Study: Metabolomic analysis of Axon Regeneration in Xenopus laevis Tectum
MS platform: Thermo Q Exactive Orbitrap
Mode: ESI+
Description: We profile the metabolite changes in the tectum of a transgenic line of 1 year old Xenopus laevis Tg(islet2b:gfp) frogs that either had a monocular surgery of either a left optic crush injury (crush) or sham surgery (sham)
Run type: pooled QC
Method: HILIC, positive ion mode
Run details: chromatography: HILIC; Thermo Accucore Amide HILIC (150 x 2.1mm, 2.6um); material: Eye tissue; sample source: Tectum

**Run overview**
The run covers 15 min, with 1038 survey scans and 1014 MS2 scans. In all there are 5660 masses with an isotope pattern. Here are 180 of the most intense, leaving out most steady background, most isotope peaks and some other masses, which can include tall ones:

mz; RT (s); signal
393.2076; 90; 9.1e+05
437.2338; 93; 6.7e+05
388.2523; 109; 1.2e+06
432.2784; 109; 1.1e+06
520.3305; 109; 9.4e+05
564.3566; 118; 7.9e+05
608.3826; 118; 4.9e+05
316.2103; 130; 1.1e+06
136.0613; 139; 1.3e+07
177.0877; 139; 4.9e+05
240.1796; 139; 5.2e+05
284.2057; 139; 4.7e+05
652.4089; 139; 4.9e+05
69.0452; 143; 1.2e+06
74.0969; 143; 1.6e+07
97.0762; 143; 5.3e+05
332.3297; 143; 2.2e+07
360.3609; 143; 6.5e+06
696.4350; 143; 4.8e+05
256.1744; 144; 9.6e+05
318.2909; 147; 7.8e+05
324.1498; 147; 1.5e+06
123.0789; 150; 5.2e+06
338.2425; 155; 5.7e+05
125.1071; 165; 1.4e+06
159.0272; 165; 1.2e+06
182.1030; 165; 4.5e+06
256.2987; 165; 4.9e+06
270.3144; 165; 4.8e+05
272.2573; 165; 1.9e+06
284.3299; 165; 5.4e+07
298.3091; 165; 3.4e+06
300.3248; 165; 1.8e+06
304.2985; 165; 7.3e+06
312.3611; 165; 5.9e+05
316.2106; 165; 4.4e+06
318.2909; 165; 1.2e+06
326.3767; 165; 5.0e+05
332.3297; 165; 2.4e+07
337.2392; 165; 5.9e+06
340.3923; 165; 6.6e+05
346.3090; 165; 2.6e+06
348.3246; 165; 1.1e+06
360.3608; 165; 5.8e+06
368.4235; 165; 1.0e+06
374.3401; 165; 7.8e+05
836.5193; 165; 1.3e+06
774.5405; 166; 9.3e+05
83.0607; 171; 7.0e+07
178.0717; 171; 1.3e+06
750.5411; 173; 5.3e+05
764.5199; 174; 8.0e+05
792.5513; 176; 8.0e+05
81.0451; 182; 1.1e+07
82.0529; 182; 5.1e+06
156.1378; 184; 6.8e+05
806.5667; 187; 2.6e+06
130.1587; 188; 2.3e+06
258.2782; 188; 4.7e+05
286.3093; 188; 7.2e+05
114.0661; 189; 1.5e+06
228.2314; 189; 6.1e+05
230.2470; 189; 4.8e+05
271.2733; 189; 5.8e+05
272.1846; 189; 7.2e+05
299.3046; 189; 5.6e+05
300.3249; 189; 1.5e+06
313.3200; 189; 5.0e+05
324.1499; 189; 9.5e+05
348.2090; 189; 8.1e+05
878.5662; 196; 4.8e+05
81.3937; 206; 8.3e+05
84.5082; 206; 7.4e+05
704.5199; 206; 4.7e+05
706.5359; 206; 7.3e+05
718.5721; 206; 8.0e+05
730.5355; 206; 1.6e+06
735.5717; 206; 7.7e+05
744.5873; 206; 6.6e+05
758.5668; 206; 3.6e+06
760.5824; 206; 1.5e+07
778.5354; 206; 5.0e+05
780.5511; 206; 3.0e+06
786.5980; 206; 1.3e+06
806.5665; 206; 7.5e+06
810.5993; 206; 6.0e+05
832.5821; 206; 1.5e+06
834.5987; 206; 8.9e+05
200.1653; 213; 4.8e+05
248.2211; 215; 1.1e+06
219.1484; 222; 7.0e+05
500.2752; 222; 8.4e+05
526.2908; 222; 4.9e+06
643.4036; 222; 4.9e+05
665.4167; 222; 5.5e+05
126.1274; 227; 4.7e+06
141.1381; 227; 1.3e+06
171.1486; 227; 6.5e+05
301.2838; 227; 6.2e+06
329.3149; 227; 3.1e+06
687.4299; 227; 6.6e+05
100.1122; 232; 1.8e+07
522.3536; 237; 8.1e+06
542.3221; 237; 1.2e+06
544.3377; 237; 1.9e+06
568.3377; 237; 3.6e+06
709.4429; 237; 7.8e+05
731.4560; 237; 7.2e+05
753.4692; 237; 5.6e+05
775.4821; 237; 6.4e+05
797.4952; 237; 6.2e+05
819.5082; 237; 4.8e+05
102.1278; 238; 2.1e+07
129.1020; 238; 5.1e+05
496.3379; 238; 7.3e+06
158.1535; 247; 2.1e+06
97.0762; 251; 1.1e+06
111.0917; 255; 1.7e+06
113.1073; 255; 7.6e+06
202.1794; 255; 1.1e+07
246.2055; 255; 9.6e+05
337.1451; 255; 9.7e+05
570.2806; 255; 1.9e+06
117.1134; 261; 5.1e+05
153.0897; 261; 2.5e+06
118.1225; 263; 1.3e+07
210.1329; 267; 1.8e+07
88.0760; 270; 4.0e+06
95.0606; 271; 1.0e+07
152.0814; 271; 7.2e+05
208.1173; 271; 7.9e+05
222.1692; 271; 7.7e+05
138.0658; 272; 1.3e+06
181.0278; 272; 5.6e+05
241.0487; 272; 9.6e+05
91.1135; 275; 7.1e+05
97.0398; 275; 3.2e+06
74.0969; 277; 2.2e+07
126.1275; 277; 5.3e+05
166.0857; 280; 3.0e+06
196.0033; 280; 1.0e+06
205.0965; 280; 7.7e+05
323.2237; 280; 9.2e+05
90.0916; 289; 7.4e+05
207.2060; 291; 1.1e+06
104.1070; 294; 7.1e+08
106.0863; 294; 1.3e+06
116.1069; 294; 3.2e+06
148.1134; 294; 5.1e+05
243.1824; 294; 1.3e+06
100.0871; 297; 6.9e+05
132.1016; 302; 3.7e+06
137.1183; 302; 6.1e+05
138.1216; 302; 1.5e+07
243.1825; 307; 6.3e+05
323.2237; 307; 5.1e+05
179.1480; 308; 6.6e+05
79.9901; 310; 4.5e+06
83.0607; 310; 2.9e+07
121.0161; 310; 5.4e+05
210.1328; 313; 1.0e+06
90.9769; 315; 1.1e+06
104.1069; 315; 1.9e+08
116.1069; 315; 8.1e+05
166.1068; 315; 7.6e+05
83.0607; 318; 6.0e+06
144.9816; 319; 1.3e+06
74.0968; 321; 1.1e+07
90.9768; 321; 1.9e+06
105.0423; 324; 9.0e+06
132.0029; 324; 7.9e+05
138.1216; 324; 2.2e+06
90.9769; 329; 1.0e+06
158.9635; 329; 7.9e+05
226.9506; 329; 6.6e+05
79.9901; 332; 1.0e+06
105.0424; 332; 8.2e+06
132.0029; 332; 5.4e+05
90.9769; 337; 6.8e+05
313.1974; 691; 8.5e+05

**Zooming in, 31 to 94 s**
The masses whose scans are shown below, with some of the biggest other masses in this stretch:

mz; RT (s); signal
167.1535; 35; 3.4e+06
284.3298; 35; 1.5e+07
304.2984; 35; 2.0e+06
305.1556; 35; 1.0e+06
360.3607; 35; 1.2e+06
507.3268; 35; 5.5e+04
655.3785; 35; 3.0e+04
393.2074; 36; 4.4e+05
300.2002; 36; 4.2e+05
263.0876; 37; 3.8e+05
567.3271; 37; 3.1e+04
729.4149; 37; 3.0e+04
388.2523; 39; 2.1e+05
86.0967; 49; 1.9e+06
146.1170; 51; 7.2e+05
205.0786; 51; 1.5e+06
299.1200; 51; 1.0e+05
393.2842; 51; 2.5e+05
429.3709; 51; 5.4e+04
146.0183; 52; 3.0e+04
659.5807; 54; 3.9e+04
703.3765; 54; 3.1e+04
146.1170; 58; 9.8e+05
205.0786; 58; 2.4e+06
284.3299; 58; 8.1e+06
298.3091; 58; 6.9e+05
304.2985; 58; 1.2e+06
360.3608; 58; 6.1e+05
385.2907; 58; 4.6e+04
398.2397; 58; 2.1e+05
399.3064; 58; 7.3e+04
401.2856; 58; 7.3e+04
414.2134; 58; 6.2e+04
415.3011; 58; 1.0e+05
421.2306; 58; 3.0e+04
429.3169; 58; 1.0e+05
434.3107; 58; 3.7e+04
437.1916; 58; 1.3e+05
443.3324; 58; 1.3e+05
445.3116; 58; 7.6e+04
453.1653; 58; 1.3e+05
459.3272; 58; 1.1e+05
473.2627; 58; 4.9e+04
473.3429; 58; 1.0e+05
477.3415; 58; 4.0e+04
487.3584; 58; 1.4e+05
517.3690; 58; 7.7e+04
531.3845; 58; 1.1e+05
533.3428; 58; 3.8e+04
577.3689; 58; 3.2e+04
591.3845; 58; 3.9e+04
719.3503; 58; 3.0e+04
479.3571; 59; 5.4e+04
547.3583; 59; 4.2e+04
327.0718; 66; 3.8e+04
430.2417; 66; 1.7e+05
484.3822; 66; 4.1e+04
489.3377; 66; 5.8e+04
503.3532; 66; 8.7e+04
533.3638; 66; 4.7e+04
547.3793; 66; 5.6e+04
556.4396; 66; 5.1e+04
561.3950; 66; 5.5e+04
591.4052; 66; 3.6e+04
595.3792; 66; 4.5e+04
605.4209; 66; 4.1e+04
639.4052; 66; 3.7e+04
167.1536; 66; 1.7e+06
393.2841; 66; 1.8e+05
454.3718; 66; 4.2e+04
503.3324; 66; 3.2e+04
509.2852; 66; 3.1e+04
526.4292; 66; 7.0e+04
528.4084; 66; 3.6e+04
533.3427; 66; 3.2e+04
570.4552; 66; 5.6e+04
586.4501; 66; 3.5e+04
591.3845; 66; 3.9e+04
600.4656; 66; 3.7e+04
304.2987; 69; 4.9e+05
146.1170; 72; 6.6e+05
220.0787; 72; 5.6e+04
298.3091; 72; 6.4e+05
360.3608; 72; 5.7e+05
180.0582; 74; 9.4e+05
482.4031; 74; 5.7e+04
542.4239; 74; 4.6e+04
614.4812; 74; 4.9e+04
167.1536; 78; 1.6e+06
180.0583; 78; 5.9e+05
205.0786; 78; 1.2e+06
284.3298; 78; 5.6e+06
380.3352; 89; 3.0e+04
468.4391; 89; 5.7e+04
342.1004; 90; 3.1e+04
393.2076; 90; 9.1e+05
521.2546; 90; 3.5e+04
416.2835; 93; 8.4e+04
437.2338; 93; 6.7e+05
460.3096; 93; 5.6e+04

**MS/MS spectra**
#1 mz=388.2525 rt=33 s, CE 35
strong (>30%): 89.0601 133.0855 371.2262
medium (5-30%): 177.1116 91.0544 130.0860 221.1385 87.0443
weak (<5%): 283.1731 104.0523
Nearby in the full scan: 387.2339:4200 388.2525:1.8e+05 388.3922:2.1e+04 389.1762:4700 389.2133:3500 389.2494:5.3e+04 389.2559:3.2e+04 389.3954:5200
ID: [M+NH4]+ of C16H34O9: Octaethylene glycol, OCCOCCOCCOCCOCCOCCOCCOCCO, or an isomer much like it. (p = 0.92).
Candidates for C16H34O9 [M+NH4]+, with the chance of each: Octaethylene glycol, OCCOCCOCCOCCOCCOCCOCCOCCO (0.45); none of these (0.55)
Assigned peaks: 87.0443 C4H7O2+; 89.0601 C4H9O2+; 91.0544 C7H7+; 133.0855 C6H13O3+; 177.1116 C8H17O4+; 371.2262 C16H35O9+

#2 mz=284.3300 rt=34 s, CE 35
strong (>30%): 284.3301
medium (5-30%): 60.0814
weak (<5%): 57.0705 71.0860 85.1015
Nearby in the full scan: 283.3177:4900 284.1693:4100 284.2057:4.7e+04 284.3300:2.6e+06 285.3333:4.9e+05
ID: C19H42N+; most likely C19H42N as [M]+. No structure assigned. (p = 1.00).
Candidates for C19H42N [M]+, with the chance of each: cetrimonium, CCCCCCCCCCCCCCCC[N+](C)(C)C (0.14); none of these (0.86)
Assigned peaks: 57.0705 C4H9+; 60.0814 C3H10N+; 71.0860 C5H11+; 85.1015 C6H13+; 284.3301 C19H42N+ (precursor)

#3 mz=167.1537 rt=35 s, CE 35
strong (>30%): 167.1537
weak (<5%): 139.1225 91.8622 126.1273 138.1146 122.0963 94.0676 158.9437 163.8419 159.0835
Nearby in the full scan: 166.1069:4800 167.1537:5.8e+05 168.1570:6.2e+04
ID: Composition C10H19N2+; not identified further. (p = 1.00).
Assigned peaks: 122.0963 C8H12N+; 126.1273 C8H16N+; 139.1225 C8H15N2+; 167.1537 C10H19N2+ (precursor)

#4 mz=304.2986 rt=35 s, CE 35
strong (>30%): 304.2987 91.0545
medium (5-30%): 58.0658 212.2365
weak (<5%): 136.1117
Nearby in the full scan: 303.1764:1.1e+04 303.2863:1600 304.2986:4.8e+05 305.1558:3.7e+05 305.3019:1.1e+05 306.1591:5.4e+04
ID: [M]+ of C21H38N: Benzododecinium, CCCCCCCCCCCC[N+](C)(C)Cc1ccccc1, or an isomer much like it. (p = 0.97).
Assigned peaks: 58.0658 C3H8N+; 91.0545 C7H7+; 212.2365 C14H30N+; 304.2987 C21H38N+ (precursor)

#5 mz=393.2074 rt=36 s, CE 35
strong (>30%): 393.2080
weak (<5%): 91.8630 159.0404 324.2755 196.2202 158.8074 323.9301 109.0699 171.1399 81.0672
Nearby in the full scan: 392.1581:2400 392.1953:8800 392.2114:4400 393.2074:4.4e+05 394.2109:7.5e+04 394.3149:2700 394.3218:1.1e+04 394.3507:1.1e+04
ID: Composition C16H34NaO9+; not identified further. This ion alone may not settle the call.

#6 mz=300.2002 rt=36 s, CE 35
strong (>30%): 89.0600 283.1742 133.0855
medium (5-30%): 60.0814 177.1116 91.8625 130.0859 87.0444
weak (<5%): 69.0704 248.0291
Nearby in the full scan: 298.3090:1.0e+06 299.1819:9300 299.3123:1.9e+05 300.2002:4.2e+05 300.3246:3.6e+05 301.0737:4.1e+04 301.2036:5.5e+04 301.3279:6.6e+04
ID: C12H26O7, seen as [M+NH4]+; assigned to Hexaethylene glycol, OCCOCCOCCOCCOCCOCCO. (p = 0.91). Class: Organooxygen compounds.
Candidates for C12H26O7 [M+NH4]+, with the chance of each: Hexaethylene glycol, OCCOCCOCCOCCOCCOCCO (0.91); none of these (0.09)
Assigned peaks: 87.0444 C4H7O2+; 89.0600 C4H9O2+ (piece *CCOCCO); 133.0855 C6H13O3+ (piece *CCOCCOCCO); 283.1742 C12H27O7+

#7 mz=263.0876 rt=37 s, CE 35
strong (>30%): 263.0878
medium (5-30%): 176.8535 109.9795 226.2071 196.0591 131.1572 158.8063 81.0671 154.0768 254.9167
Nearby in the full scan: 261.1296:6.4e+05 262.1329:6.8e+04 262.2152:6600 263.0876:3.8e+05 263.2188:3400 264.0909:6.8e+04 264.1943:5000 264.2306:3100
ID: Tentative composition C18H15S+. A better scan would help confirm this.

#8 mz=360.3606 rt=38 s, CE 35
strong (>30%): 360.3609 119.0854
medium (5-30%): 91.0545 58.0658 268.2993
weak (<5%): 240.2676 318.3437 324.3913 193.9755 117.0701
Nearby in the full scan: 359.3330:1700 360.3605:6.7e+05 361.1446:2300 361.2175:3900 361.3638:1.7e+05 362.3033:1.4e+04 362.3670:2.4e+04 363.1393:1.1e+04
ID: C25H46N+; most likely C25H46N as [M]+. No structure assigned. (p = 0.96).
Candidates for C25H46N [M]+, with the chance of each: (4-ethylphenyl)methyl-dimethyl-tetradecylazanium, CCCCCCCCCCCCCC[N+](C)(C)Cc1ccc(CC)cc1 (0.49); Cetalkonium, CCCCCCCCCCCCCCCC[N+](C)(C)Cc1ccccc1 (0.13); none of these (0.38)
Assigned peaks: 58.0658 C3H8N+; 91.0545 C7H7+; 117.0701 C9H9+; 119.0854 C9H11+; 240.2676 C16H34N+; 268.2993 C18H38N+; 360.3609 C25H46N+ (precursor)

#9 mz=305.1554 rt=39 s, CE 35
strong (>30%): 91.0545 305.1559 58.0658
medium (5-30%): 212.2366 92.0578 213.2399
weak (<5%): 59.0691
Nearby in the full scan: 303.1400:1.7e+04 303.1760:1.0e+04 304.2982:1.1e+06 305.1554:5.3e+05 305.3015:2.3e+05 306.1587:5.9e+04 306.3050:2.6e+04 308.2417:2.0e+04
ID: Likely Hexaethylene glycol, OCCOCCOCCOCCOCCOCCO (C12H26O7, [M+Na]+). This ion alone may not settle the call. (p = 0.79).
Assigned peaks: 91.0545 C7H7+; 305.1559 C12H26NaO7+ (precursor)

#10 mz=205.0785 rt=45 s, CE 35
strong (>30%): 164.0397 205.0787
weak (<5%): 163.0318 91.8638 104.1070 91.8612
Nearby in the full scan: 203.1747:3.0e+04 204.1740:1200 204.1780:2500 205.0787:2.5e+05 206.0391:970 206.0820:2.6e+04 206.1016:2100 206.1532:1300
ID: Composition C11H13N2S+; not identified further. (p = 0.99).
Assigned peaks: 164.0397 C8H8N2S+•; 205.0787 C11H13N2S+ (precursor)

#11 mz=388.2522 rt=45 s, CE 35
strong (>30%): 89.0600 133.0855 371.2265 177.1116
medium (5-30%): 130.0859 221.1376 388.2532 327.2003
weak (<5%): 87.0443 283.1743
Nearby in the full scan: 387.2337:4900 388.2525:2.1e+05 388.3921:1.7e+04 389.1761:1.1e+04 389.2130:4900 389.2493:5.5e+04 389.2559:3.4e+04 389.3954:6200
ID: [M+NH4]+ of C16H34O9: Octaethylene glycol, OCCOCCOCCOCCOCCOCCOCCOCCO, or an isomer much like it. (p = 0.92).
Candidates for C16H34O9 [M+NH4]+, with the chance of each: Octaethylene glycol, OCCOCCOCCOCCOCCOCCOCCOCCO (0.45); none of these (0.55)
Assigned peaks: 87.0443 C4H7O2+; 89.0600 C4H9O2+; 133.0855 C6H13O3+; 177.1116 C8H17O4+; 283.1743 C12H27O7+; 327.2003 C14H31O8+; 371.2265 C16H35O9+; 388.2532 C16H38NO9+ (precursor)

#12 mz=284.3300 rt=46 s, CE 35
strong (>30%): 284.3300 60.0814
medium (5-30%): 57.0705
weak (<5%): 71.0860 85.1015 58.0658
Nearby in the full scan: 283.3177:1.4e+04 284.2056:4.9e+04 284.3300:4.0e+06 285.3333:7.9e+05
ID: C19H42N+; most likely C19H42N as [M]+. No structure assigned. (p = 1.00). Class: Organonitrogen compounds.
Candidates for C19H42N [M]+, with the chance of each: cetrimonium, CCCCCCCCCCCCCCCC[N+](C)(C)C (0.14); none of these (0.86)
Assigned peaks: 57.0705 C4H9+; 58.0658 C3H8N+; 60.0814 C3H10N+; 71.0860 C5H11+; 85.1015 C6H13+; 284.3300 C19H42N+ (precursor)

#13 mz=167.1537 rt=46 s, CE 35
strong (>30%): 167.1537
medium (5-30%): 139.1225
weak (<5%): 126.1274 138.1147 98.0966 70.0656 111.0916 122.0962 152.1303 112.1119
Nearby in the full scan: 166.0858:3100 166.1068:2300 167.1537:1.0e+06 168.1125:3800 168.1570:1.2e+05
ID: Composition C10H19N2+; not identified further. (p = 1.00).
Assigned peaks: 70.0656 C4H8N+; 98.0966 C6H12N+; 111.0916 C6H11N2+; 112.1119 C7H14N+; 122.0962 C8H12N+; 126.1274 C8H16N+; 139.1225 C8H15N2+; 167.1537 C10H19N2+ (precursor)

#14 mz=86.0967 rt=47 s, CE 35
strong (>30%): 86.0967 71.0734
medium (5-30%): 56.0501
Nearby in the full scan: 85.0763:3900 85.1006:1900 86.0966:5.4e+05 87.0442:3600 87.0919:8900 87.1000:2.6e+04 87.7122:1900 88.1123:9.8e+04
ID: Tentative composition C5H12N+. (p = 0.84).
Candidates, with the chance of each: n,n,n-trimethylethenaminium, C=C[N+](C)(C)C as [M]+ (0.17); diethyl(methanidylidene)azanium, [CH-]=[N+](CC)CC as [M+H]+ (0.07); N-ethenyl-N-methylethanamine, C=CN(C)CC as [M+H]+ (0.03); none of these (0.73)
Assigned peaks: 56.0501 C3H6N+; 86.0967 C5H12N+ (precursor)

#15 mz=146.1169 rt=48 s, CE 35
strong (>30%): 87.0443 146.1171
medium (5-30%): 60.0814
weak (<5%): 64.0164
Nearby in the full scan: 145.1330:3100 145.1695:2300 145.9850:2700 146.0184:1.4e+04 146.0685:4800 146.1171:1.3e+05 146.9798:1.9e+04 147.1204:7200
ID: [M]+ of C7H16NO2; a weak lead is Acetylcholine, CC(=O)OCC[N+](C)(C)C or something close to it. (p = 0.53).
Candidates for C7H16NO2 [M]+, with the chance of each: Acetylcholine, CC(=O)OCC[N+](C)(C)C (0.36); Deoxycarnitine, C[N+](C)(C)CCCC(=O)O (0.05); none of these (0.59)
Assigned peaks: 60.0814 C3H10N+; 87.0443 C4H7O2+; 146.1171 C7H16NO2+ (precursor)

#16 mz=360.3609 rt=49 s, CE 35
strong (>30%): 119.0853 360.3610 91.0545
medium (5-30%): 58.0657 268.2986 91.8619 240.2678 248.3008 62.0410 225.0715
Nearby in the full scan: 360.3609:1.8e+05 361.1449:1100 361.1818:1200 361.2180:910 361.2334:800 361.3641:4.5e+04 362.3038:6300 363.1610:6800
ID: C25H46N+; most likely C25H46N as [M]+. No structure assigned. (p = 0.95). Class: Benzene and substituted derivatives.
Candidates for C25H46N [M]+, with the chance of each: (4-ethylphenyl)methyl-dimethyl-tetradecylazanium, CCCCCCCCCCCCCC[N+](C)(C)Cc1ccc(CC)cc1 (0.49); Cetalkonium, CCCCCCCCCCCCCCCC[N+](C)(C)Cc1ccccc1 (0.13); none of these (0.38)
Assigned peaks: 58.0657 C3H8N+; 91.0545 C7H7+; 119.0853 C9H11+; 240.2678 C16H34N+; 360.3610 C25H46N+ (precursor)

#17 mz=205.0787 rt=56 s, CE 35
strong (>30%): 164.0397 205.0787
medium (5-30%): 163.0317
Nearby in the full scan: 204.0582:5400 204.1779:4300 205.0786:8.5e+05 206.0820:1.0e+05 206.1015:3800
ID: Composition C11H13N2S+; not identified further. (p = 0.99).
Assigned peaks: 163.0317 C8H7N2S+; 164.0397 C8H8N2S+•; 205.0787 C11H13N2S+ (precursor)

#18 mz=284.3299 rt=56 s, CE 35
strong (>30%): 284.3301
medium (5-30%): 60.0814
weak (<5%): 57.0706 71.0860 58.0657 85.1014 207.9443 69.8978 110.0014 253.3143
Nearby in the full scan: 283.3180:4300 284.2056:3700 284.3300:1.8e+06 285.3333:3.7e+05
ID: C19H42N+; most likely C19H42N as [M]+. No structure assigned. (p = 0.99).
Candidates for C19H42N [M]+, with the chance of each: cetrimonium, CCCCCCCCCCCCCCCC[N+](C)(C)C (0.14); none of these (0.86)
Assigned peaks: 57.0706 C4H9+; 58.0657 C3H8N+; 60.0814 C3H10N+; 71.0860 C5H11+; 85.1014 C6H13+; 284.3301 C19H42N+ (precursor)

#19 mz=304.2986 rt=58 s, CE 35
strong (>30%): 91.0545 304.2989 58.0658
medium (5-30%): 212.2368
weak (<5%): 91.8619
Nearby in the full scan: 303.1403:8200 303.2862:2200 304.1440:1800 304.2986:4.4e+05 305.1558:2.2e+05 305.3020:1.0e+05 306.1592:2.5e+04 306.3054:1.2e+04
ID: [M]+ of C21H38N: Benzododecinium, CCCCCCCCCCCC[N+](C)(C)Cc1ccccc1, or an isomer much like it. (p = 0.97).
Assigned peaks: 58.0658 C3H8N+; 91.0545 C7H7+; 212.2368 C14H30N+; 304.2989 C21H38N+ (precursor)

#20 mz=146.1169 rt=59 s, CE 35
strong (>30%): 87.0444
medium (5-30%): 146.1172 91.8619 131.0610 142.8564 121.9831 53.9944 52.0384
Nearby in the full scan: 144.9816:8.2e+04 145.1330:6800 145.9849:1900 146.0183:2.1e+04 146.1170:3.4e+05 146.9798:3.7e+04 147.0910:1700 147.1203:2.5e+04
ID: Composition C7H16NO2+; not identified further. (p = 0.97).
Assigned peaks: 87.0444 C4H7O2+; 146.1172 C7H16NO2+ (precursor)

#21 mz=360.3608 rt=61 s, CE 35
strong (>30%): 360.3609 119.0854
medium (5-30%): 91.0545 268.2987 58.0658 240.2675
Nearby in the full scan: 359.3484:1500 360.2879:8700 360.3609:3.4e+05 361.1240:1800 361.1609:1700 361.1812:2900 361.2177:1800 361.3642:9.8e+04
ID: C25H46N+; most likely C25H46N as [M]+. No structure assigned. (p = 0.97).
Candidates for C25H46N [M]+, with the chance of each: (4-ethylphenyl)methyl-dimethyl-tetradecylazanium, CCCCCCCCCCCCCC[N+](C)(C)Cc1ccc(CC)cc1 (0.49); Cetalkonium, CCCCCCCCCCCCCCCC[N+](C)(C)Cc1ccccc1 (0.13); none of these (0.38)
Assigned peaks: 58.0658 C3H8N+; 91.0545 C7H7+; 119.0854 C9H11+; 240.2675 C16H34N+; 268.2987 C18H38N+; 360.3609 C25H46N+ (precursor)

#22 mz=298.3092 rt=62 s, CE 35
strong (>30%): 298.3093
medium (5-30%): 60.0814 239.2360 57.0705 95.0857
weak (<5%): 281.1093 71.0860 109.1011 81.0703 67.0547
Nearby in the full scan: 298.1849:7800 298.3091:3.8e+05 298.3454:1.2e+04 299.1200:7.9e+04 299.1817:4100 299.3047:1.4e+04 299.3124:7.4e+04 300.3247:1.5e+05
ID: C19H40NO+; most likely C19H40NO as [M]+. No structure assigned. (p = 0.75).
Candidates for C19H40NO [M]+, with the chance of each: CCCCCCCCCCCCC(=O)CCC[N+](C)(C)C (in silico) (0.15); trimethyl(5-oxohexadecyl)azanium, CCCCCCCCCCCC(=O)CCCC[N+](C)(C)C (0.05); none of these (0.80)
Assigned peaks: 57.0705 C4H9+; 60.0814 C3H10N+; 67.0547 C5H7+; 71.0860 C5H11+; 81.0703 C6H9+; 95.0857 C7H11+; 109.1011 C8H13+; 239.2360 C16H31O+; 298.3093 C19H40NO+ (precursor)

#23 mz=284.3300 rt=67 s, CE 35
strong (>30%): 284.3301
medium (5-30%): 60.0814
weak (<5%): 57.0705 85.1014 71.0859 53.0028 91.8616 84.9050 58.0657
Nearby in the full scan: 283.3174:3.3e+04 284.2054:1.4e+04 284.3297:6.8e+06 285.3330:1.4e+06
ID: C19H42N+; most likely C19H42N as [M]+. No structure assigned. (p = 1.00).
Candidates for C19H42N [M]+, with the chance of each: cetrimonium, CCCCCCCCCCCCCCCC[N+](C)(C)C (0.14); none of these (0.86)
Assigned peaks: 57.0705 C4H9+; 60.0814 C3H10N+; 71.0859 C5H11+; 85.1014 C6H13+; 284.3301 C19H42N+ (precursor)

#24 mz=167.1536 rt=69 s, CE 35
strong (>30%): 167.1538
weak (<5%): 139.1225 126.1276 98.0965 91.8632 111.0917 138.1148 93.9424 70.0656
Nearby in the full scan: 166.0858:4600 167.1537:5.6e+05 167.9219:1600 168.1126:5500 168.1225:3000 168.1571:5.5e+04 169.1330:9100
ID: Composition C10H19N2+; not identified further. (p = 1.00).
Assigned peaks: 70.0656 C4H8N+; 98.0965 C6H12N+; 111.0917 C6H11N2+; 126.1276 C8H16N+; 139.1225 C8H15N2+; 167.1538 C10H19N2+ (precursor)

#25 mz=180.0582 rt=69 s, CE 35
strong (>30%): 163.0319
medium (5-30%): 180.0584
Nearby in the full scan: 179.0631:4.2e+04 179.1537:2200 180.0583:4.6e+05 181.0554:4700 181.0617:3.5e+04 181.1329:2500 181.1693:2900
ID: Composition C8H10N3S+; not identified further. (p = 0.98).
Assigned peaks: 163.0319 C8H7N2S+; 180.0584 C8H10N3S+ (precursor)

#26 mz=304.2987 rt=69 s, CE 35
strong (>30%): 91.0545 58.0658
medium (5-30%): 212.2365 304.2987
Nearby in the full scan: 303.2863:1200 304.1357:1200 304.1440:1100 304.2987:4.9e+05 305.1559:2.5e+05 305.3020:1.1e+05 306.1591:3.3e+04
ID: [M]+ of C21H38N: Benzododecinium, CCCCCCCCCCCC[N+](C)(C)Cc1ccccc1, or an isomer much like it. (p = 0.97).
Assigned peaks: 58.0658 C3H8N+; 91.0545 C7H7+; 212.2365 C14H30N+; 304.2987 C21H38N+ (precursor)

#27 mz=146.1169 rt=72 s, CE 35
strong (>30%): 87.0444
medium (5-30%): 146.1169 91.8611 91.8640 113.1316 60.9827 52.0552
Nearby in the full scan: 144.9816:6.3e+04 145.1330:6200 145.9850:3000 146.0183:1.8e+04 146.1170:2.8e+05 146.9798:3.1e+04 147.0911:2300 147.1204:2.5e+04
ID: Composition C7H16NO2+; not identified further. (p = 0.97).
Assigned peaks: 87.0444 C4H7O2+; 146.1169 C7H16NO2+ (precursor)

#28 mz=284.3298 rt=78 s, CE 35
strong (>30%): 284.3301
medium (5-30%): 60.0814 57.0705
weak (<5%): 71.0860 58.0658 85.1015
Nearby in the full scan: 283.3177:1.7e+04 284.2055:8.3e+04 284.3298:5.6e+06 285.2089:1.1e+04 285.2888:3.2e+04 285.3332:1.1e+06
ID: C19H42N+; most likely C19H42N as [M]+. No structure assigned. (p = 1.00).
Candidates for C19H42N [M]+, with the chance of each: cetrimonium, CCCCCCCCCCCCCCCC[N+](C)(C)C (0.14); none of these (0.86)
Assigned peaks: 57.0705 C4H9+; 58.0658 C3H8N+; 60.0814 C3H10N+; 71.0860 C5H11+; 85.1015 C6H13+; 284.3301 C19H42N+ (precursor)

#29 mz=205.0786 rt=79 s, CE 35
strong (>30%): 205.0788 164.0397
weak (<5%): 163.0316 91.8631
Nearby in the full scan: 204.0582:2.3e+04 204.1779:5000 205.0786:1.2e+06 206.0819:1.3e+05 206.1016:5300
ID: Composition C11H13N2S+; not identified further. (p = 0.99).
Assigned peaks: 163.0316 C8H7N2S+; 164.0397 C8H8N2S+•; 205.0788 C11H13N2S+ (precursor)

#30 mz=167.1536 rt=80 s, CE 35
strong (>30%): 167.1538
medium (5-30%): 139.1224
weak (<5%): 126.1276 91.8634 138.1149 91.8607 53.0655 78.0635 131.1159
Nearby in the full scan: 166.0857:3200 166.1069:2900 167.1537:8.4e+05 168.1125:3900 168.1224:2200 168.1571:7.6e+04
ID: Composition C10H19N2+; not identified further. (p = 0.91).
Assigned peaks: 126.1276 C8H16N+; 139.1224 C8H15N2+; 167.1538 C10H19N2+ (precursor)

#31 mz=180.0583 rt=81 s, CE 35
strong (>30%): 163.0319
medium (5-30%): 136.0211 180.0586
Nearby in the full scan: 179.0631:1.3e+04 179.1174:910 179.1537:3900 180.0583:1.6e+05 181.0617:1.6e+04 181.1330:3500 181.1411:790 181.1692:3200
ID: Composition C8H10N3S+; not identified further. (p = 0.98).
Assigned peaks: 136.0211 C7H6NS+; 163.0319 C8H7N2S+; 180.0586 C8H10N3S+ (precursor)

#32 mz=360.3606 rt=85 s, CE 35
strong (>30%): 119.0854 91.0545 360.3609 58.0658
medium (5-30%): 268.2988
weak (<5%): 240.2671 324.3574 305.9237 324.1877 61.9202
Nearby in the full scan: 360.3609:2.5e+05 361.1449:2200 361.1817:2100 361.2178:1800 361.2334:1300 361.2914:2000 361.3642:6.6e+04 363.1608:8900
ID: C25H46N+; most likely C25H46N as [M]+. No structure assigned. (p = 0.96).
Candidates for C25H46N [M]+, with the chance of each: (4-ethylphenyl)methyl-dimethyl-tetradecylazanium, CCCCCCCCCCCCCC[N+](C)(C)Cc1ccc(CC)cc1 (0.49); Cetalkonium, CCCCCCCCCCCCCCCC[N+](C)(C)Cc1ccccc1 (0.13); none of these (0.38)
Assigned peaks: 58.0658 C3H8N+; 91.0545 C7H7+; 119.0854 C9H11+; 268.2988 C18H38N+; 360.3609 C25H46N+ (precursor)

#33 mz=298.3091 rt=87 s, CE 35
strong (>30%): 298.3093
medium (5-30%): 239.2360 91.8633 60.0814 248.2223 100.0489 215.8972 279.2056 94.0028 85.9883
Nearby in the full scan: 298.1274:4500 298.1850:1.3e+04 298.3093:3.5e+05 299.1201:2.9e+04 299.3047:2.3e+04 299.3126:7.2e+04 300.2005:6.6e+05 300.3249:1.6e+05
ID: Composition C19H40NO+; not identified further.

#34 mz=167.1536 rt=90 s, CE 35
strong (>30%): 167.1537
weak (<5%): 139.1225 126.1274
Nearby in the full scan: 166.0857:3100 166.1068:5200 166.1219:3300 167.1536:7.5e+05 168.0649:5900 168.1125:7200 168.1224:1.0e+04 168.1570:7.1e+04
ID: Composition C10H19N2+; not identified further. A better scan would help confirm this. (p = 0.98).
Assigned peaks: 126.1274 C8H16N+; 139.1225 C8H15N2+; 167.1537 C10H19N2+ (precursor)

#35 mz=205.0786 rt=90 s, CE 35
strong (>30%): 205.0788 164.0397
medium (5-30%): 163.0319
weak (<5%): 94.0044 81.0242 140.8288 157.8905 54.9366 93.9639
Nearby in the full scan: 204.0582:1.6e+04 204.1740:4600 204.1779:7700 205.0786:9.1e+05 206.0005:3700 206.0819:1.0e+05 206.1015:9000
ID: Composition C11H13N2S+; not identified further. (p = 0.99).
Assigned peaks: 163.0319 C8H7N2S+; 164.0397 C8H8N2S+•; 205.0788 C11H13N2S+ (precursor)

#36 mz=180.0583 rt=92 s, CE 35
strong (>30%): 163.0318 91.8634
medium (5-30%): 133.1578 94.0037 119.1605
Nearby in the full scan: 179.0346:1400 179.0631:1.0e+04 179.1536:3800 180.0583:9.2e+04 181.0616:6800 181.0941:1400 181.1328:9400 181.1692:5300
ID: C8H10N3S+; most likely C8H9N3S as [M+H]+. No structure assigned. (p = 0.72).
Assigned peaks: 163.0318 C8H7N2S+

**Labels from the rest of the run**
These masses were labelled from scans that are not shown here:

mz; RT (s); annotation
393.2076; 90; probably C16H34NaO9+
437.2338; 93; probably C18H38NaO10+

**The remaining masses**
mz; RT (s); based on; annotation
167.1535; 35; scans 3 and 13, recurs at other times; C10H19N2+ (perhaps background, or a peak's tail)
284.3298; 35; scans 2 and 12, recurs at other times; probably C19H42N [M]+ (perhaps background, or a peak's tail)
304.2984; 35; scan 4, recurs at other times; Benzododecinium or an isomer, C21H38N [M]+, usually a lab contaminant (perhaps background, or a peak's tail)
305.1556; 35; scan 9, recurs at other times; likely Hexaethylene glycol, C12H26O7 [M+Na]+, usually a lab contaminant (perhaps background, or a peak's tail)
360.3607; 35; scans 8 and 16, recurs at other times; probably C25H46N [M]+ (perhaps background, or a peak's tail)
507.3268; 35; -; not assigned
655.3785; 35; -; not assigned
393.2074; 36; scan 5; probably C16H34NaO9+
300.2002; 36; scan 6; Hexaethylene glycol, C12H26O7 [M+NH4]+, usually a lab contaminant
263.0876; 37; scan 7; tentatively C18H15S+
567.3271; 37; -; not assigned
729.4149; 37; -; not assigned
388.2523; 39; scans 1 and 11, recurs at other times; Octaethylene glycol or an isomer, C16H34O9 [M+NH4]+, usually a lab contaminant (perhaps background, or a peak's tail)
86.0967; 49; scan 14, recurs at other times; tentatively C5H12N+ (perhaps background, or a peak's tail)
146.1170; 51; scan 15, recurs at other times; tentatively Acetylcholine or an isomer, C7H16NO2 [M]+ (perhaps background, or a peak's tail)
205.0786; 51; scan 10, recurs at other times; C11H13N2S+ (perhaps background, or a peak's tail)
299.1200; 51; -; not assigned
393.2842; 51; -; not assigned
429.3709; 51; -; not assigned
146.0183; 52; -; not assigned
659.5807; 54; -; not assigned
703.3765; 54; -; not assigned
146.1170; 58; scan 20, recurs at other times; C7H16NO2+ (perhaps background, or a peak's tail)
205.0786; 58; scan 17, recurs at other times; C11H13N2S+ (perhaps background, or a peak's tail)
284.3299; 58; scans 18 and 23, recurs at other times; probably C19H42N [M]+ (perhaps background, or a peak's tail)
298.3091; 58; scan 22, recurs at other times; probably C19H40NO [M]+ (perhaps background, or a peak's tail)
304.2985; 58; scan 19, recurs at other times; Benzododecinium or an isomer, C21H38N [M]+, usually a lab contaminant (perhaps background, or a peak's tail)
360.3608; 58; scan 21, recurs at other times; probably C25H46N [M]+ (perhaps background, or a peak's tail)
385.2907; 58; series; likely an ethoxylated polymer, in a series with steps of C2H4O
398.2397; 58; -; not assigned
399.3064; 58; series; likely an ethoxylated polymer, in a series with steps of C2H4O
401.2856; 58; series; likely an ethoxylated polymer, in a series with steps of C2H4O
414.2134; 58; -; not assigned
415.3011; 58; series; likely an ethoxylated polymer, in a series with steps of C2H4O
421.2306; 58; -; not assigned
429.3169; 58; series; likely an ethoxylated polymer, in a series with steps of C2H4O
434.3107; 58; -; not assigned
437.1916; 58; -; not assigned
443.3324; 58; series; likely an ethoxylated polymer, in a series with steps of C2H4O
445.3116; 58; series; likely an ethoxylated polymer, in a series with steps of C2H4O
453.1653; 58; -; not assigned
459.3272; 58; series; likely an ethoxylated polymer, in a series with steps of C2H4O
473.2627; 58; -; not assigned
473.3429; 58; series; likely an ethoxylated polymer, in a series with steps of C2H4O
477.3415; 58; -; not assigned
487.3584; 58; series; likely an ethoxylated polymer, in a series with steps of C2H4O
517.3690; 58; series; likely an ethoxylated polymer, in a series with steps of C2H4O
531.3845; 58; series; likely an ethoxylated polymer, in a series with steps of C2H4O
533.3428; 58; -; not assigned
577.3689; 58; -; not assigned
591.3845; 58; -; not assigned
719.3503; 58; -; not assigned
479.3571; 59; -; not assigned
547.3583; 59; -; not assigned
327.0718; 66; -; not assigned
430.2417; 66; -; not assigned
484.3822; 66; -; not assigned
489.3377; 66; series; likely an ethoxylated polymer, in a series with steps of C2H4O
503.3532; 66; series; likely an ethoxylated polymer, in a series with steps of C2H4O
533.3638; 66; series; likely an ethoxylated polymer, in a series with steps of C2H4O
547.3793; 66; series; likely an ethoxylated polymer, in a series with steps of C2H4O
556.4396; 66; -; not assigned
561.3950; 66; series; likely an ethoxylated polymer, in a series with steps of C2H4O
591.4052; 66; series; likely an ethoxylated polymer, in a series with steps of C2H4O
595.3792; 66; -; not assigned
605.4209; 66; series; likely an ethoxylated polymer, in a series with steps of C2H4O
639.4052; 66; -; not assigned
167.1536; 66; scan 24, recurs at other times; C10H19N2+ (perhaps background, or a peak's tail)
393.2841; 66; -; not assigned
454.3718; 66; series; likely an ethoxylated polymer, in a series with steps of C2H4O
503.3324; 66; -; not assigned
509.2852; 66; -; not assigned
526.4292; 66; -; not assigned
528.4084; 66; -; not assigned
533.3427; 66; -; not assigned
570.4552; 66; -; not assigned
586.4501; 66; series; likely an ethoxylated polymer, in a series with steps of C2H4O
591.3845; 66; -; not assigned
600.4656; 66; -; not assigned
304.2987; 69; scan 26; Benzododecinium or an isomer, C21H38N [M]+, usually a lab contaminant
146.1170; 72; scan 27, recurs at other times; C7H16NO2+ (perhaps background, or a peak's tail)
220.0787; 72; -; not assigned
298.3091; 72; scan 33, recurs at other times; probably C19H40NO+ (perhaps background, or a peak's tail)
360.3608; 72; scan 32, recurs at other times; probably C25H46N [M]+ (perhaps background, or a peak's tail)
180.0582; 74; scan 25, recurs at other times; C8H10N3S+ (perhaps background, or a peak's tail)
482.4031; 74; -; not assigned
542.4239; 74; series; likely an ethoxylated polymer, in a series with steps of C2H4O
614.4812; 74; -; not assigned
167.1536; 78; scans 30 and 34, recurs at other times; C10H19N2+ (perhaps background, or a peak's tail)
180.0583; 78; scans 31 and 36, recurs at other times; probably C8H9N3S [M+H]+ (perhaps background, or a peak's tail)
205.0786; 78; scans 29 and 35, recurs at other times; C11H13N2S+ (perhaps background, or a peak's tail)
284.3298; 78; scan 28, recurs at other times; probably C19H42N [M]+ (perhaps background, or a peak's tail)
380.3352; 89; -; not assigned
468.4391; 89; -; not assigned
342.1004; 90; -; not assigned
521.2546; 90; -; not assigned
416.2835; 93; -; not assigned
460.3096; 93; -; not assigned